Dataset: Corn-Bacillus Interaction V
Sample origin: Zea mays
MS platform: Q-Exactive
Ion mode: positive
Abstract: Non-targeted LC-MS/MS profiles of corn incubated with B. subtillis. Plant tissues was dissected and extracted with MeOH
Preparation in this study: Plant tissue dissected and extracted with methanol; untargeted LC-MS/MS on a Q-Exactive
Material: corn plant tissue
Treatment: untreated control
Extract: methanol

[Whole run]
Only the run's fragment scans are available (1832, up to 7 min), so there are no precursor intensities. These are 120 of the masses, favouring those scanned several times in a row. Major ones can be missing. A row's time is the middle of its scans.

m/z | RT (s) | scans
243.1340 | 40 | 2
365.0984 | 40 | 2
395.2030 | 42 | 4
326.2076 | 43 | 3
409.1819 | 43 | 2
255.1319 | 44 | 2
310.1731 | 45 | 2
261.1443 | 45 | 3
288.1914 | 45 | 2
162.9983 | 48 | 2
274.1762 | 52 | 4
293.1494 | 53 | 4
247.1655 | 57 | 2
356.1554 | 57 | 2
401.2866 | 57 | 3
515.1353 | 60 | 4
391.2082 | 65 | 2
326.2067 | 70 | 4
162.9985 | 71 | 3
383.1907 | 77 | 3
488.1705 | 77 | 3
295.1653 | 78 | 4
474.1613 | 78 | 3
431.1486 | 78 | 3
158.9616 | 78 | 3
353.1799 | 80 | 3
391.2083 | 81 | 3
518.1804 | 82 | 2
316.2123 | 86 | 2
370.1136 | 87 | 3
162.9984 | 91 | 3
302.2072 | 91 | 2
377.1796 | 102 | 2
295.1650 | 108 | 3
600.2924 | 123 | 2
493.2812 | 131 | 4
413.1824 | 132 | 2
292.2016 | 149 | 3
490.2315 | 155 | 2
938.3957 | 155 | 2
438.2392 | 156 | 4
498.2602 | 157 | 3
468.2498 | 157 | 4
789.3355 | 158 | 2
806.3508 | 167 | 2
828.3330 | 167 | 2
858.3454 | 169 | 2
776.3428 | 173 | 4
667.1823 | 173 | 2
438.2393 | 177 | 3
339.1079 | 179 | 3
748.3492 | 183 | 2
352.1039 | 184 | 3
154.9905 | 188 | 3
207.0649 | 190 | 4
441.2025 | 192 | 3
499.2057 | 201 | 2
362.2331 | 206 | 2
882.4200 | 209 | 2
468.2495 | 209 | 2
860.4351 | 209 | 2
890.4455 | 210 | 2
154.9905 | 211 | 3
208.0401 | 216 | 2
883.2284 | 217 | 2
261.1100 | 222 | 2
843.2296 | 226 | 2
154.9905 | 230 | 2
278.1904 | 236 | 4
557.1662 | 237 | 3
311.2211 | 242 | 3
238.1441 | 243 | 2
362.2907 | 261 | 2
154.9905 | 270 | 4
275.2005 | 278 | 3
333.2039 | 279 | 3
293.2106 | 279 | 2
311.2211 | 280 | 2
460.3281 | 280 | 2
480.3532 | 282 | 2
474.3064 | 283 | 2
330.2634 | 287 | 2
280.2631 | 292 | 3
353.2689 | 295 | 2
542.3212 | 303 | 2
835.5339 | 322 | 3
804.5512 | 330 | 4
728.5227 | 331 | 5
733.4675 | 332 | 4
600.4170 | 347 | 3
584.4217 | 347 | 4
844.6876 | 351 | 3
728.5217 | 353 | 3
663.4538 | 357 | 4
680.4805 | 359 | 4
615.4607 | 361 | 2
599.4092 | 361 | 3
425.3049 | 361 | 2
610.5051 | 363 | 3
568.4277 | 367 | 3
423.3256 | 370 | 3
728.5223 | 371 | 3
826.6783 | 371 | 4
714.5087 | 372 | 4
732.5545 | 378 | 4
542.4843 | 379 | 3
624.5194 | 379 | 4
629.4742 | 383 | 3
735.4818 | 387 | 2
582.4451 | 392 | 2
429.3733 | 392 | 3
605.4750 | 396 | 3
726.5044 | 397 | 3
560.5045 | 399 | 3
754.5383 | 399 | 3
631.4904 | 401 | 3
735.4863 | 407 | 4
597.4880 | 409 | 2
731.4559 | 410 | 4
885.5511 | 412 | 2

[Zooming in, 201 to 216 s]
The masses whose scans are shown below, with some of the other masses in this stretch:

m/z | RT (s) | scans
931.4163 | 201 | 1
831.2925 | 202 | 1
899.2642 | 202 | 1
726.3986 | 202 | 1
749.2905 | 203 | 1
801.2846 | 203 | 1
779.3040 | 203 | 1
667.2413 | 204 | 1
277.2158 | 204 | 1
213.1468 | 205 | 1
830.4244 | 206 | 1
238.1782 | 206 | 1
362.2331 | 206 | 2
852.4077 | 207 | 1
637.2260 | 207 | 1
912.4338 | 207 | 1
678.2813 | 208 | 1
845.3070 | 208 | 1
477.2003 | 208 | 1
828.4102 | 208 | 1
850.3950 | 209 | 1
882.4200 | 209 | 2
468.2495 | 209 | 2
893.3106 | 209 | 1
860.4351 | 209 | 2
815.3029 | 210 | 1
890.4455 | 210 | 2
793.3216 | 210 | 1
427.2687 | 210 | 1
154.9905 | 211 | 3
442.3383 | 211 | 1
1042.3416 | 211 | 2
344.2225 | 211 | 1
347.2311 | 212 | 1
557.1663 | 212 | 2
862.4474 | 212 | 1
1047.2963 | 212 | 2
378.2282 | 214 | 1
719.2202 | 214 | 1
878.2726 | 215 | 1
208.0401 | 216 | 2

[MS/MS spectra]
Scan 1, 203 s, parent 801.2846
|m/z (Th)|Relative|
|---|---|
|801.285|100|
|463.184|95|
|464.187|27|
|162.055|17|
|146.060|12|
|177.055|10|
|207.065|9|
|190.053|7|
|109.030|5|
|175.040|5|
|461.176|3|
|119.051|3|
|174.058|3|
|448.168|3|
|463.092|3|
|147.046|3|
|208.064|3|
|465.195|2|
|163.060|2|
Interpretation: Likely formula C40H46N2O14 ([M+Na]+, ion C40H46N2NaO14+). Confidence 0.83. Class: Cinnamic acids and derivatives. This ion alone may not settle the call.
Peak formulas, by exact mass: 146.060 C9H8NO+; 162.055 C9H8NO2+; 175.040 C10H7O3+; 177.055 C10H9O3+; 207.065 C11H11O4+; 801.285 C40H46N2NaO14+ precursor

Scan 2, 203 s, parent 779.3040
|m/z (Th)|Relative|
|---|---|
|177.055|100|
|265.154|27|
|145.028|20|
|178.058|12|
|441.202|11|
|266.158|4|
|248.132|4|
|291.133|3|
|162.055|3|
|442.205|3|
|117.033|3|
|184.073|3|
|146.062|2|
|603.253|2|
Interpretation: Appears at about the same time as scan 1, and together they fit one molecule, C40H46N2O14, as [M+Na]+ there and [M+H]+ here. So this ion is probably C40H47N2O14+.
Peak formulas, by exact mass: 145.028 C9H5O2+; 177.055 C10H9O3+; 265.154 C14H21N2O3+; 441.202 C24H29N2O6+

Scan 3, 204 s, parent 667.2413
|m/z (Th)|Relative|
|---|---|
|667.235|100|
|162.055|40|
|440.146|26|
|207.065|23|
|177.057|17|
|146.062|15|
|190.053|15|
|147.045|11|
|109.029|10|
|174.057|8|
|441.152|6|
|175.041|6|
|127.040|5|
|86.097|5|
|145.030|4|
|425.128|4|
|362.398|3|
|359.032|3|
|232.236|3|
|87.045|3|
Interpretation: By mass alone: 109.029 C6H5O2+, 86.097 C5H12N+. Formula: undetermined. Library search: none.

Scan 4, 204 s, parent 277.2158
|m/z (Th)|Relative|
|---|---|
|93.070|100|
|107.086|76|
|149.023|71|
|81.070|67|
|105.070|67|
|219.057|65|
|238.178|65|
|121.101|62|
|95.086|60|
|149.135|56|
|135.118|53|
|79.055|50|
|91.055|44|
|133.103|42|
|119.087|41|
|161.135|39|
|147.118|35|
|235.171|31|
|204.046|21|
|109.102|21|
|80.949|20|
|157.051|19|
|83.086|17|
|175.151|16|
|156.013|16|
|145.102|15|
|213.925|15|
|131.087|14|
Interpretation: By mass alone: 147.118 C11H15+, 145.102 C11H13+, 121.101 C9H13+, 109.102 C8H13+, 107.086 C8H11+, 105.070 C8H9+, 95.086 C7H11+, 93.070 C7H9+, 91.055 C7H7+, 83.086 C6H11+, 81.070 C6H9+, 79.055 C6H7+. Often a marker: 91.055 (benzyl or tropylium); isomers are possible. Formula: undetermined. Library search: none.

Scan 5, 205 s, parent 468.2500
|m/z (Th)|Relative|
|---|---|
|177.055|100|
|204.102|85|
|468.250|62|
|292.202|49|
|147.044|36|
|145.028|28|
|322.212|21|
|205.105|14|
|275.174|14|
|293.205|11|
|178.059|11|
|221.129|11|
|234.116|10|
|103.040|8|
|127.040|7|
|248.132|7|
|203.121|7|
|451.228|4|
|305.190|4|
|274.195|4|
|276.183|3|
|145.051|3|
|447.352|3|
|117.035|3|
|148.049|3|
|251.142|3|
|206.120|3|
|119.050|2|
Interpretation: The ion is C26H34N3O5+. Confidence 1.00.
Peak formulas, by exact mass: 145.028 C9H5O2+; 147.044 C9H7O2+; 177.055 C10H9O3+; 204.102 C12H14NO2+; 221.129 C12H17N2O2+; 234.116 C16H14N2+•; 275.174 C16H23N2O2+ (loss of C10H11NO3); 292.202 C16H26N3O2+ (loss of C10H8O3); 322.212 C17H28N3O3+ (loss of C9H6O2); 468.250 C26H34N3O5+ precursor

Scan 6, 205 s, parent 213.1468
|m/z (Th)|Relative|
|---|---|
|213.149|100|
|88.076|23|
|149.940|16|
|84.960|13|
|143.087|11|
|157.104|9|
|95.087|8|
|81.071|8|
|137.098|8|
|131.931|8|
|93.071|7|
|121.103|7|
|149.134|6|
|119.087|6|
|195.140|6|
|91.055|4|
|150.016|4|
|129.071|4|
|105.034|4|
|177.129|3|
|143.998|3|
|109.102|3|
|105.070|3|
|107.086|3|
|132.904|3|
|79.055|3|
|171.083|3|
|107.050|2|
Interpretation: Formula: undetermined. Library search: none.

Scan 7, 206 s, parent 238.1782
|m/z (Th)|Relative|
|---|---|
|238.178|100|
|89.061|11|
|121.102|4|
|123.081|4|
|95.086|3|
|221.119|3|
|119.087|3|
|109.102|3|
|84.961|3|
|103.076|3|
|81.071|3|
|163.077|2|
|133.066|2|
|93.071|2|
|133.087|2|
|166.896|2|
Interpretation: The ion is C12H25NNaO2+. This ion alone may not settle the call. Confidence 0.95.
Peak formulas, by exact mass: 81.071 C6H9+; 93.071 C7H9+; 95.086 C7H11+; 103.076 C5H11O2+ (loss of C7H14NNa); 119.087 C9H11+; 123.081 C8H11O+; 238.178 C12H25NNaO2+ precursor

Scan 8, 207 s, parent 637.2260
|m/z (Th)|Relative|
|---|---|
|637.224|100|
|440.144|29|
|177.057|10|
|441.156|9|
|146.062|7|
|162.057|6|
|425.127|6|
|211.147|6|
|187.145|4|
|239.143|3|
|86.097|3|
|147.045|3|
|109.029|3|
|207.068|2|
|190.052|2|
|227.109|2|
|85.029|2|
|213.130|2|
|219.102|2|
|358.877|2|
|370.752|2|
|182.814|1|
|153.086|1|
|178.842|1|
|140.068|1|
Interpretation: By mass alone: 109.029 C6H5O2+, 86.097 C5H12N+, 85.029 C4H5O2+. Formula: undetermined. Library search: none.

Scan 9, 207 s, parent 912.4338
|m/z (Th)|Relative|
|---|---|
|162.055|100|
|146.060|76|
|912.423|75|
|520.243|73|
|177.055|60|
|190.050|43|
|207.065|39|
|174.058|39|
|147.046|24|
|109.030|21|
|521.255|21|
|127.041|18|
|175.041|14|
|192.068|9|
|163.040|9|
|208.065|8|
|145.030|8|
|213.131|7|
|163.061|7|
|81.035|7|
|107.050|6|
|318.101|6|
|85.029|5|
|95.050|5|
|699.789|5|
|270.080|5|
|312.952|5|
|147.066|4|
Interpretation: By mass alone: 107.050 C7H7O+, 95.050 C6H7O+, 85.029 C4H5O2+, 81.035 C5H5O+. Formula: undetermined. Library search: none.

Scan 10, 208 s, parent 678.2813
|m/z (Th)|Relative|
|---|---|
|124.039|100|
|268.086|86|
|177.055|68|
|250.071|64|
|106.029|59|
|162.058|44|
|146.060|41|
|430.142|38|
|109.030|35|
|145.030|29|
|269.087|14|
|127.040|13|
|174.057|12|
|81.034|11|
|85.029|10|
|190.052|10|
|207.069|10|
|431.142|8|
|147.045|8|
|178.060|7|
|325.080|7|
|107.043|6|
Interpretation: By mass alone: 85.029 C4H5O2+, 81.034 C5H5O+. Formula: undetermined. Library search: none.

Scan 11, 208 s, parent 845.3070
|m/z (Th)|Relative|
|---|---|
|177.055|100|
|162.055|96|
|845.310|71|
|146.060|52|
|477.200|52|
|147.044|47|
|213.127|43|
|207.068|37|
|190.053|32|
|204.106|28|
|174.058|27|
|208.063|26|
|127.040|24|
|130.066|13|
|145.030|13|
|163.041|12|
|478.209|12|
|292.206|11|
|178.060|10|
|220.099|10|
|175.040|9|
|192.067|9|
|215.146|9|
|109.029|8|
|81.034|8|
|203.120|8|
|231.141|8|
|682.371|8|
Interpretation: By mass alone: 130.066 C9H8N+, 109.029 C6H5O2+, 81.034 C5H5O+. Formula: undetermined. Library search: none.

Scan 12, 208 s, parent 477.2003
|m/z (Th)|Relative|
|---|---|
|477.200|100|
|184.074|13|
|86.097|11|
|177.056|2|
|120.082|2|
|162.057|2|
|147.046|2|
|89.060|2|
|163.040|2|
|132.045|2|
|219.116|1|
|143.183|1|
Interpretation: By mass alone: 89.060 C4H9O2+, 86.097 C5H12N+. Often a marker: 89.060 (polyethylene glycol unit); isomers are possible. Formula: undetermined. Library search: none.

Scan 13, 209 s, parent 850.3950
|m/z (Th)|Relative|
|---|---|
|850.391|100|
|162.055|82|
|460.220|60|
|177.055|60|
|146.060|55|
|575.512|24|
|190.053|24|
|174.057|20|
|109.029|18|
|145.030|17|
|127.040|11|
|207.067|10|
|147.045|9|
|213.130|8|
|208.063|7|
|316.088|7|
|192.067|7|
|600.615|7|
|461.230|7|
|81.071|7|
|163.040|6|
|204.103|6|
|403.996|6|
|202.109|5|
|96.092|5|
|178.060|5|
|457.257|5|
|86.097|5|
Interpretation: By mass alone: 109.029 C6H5O2+, 86.097 C5H12N+, 81.071 C6H9+. Formula: undetermined. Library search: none.

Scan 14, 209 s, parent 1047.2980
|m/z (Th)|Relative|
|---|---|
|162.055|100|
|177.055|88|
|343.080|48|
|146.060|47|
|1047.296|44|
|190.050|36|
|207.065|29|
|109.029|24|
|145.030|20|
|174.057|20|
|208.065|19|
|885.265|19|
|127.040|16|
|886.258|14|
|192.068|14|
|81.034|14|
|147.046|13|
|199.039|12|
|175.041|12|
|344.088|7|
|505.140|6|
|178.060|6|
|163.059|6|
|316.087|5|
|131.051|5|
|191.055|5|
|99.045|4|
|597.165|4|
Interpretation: Tentative composition C46H56NaO26+. This ion alone may not settle the call.

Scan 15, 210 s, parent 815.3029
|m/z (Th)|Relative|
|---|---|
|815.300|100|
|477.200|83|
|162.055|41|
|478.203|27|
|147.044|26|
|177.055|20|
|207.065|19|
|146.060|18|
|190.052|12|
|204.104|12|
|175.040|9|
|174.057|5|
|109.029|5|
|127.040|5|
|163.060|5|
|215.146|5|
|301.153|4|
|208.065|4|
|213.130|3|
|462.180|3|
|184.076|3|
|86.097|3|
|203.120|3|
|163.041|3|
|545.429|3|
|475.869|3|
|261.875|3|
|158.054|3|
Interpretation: By mass alone: 127.040 C6H7O3+, 109.029 C6H5O2+. Formula: undetermined. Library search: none.

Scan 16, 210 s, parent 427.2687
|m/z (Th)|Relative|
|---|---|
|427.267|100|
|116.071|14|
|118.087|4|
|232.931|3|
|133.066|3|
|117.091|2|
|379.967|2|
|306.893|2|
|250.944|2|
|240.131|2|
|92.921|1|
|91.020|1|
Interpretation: By mass alone: 117.091 C6H13O2+, 116.071 C5H10NO2+. Formula: undetermined. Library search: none.

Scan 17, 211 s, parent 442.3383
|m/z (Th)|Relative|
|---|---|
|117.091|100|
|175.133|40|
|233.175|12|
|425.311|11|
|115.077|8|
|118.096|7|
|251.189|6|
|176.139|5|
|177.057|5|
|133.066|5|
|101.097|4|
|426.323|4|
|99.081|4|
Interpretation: [M+NH4]+ of C21H44O8, probably PPG (7), CC(O)COC(C)COC(C)COC(C)COC(C)COC(C)COC(C)CO. Confidence 0.75.
Possible structures for C21H44O8 [M+NH4]+ (probability): PPG (7), CC(O)COC(C)COC(C)COC(C)COC(C)COC(C)COC(C)CO 0.75; CC(O)COCC(C)OCC(C)OCC(C)OCC(C)OCC(C)OCC(C)O 0.04; something else 0.21
Peak formulas, by exact mass: 99.081 C6H11O+; 117.091 C6H13O2+; 175.133 C9H19O3+; 233.175 C12H25O4+; 425.311 C21H45O8+ (loss of NH3)

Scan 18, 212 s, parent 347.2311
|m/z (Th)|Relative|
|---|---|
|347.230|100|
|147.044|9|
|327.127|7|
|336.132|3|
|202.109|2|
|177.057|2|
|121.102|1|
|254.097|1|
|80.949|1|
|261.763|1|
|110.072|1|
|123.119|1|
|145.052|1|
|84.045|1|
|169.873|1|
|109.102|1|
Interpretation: By mass alone: 121.102 C9H13+, 109.102 C8H13+, 84.045 C4H6NO+. Formula: undetermined. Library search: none.

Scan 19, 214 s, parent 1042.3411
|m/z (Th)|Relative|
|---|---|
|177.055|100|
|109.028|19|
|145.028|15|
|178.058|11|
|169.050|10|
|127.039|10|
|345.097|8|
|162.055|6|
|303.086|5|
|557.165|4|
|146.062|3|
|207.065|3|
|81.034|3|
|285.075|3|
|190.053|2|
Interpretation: Likely formula C46H56O26 ([M+NH4]+, ion C46H60NO26+). Confidence 0.82.
Peak formulas, by exact mass: 109.028 C6H5O2+; 127.039 C6H7O3+; 145.028 C9H5O2+; 162.055 C9H8NO2+; 169.050 C8H9O4+; 177.055 C10H9O3+; 303.086 C16H15O6+; 345.097 C18H17O7+

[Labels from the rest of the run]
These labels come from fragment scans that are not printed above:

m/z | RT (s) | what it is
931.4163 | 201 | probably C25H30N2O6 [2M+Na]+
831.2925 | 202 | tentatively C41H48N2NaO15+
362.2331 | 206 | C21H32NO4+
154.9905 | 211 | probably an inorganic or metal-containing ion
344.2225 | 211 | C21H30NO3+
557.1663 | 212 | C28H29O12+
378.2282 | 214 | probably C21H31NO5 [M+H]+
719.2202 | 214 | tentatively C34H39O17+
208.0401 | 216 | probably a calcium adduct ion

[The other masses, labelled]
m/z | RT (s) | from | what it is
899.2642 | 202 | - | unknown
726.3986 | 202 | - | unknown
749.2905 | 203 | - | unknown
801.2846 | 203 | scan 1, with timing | probably [M+Na]+ of the molecule that gives 779.3040 (C40H46N2O14)
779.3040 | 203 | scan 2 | probably C40H46N2O14 [M+H]+
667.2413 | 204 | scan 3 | unknown
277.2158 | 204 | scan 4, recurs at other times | unknown (perhaps background, or a peak's tail)
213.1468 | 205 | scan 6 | unknown
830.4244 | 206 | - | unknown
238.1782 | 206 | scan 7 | probably C12H25NNaO2+
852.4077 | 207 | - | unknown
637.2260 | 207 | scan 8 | unknown
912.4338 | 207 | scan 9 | unknown
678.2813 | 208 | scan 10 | unknown
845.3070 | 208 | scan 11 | unknown
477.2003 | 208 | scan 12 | unknown
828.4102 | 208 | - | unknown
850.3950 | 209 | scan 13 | unknown
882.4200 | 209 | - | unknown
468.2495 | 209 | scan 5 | C26H34N3O5+
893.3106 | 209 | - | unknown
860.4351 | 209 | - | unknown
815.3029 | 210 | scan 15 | unknown
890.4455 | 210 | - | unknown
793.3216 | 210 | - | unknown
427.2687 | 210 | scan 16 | unknown
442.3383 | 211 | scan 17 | likely PPG (7), C21H44O8 [M+NH4]+, usually a lab contaminant
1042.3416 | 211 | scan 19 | probably C46H56O26 [M+NH4]+
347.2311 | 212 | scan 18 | unknown
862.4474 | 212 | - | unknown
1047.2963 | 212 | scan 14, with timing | probably [M+Na]+ of the molecule that gives 1042.3416 (C46H56O26)
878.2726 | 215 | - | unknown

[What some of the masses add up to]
- At 203 s, 2 masses probably come from one molecule, C40H46N2O14: 779.3040 [M+H]+ and 801.2846 [M+Na]+.
- At 211 s, 2 masses probably come from one molecule, C46H56O26: 1042.3416 [M+NH4]+ and 1047.2963 [M+Na]+.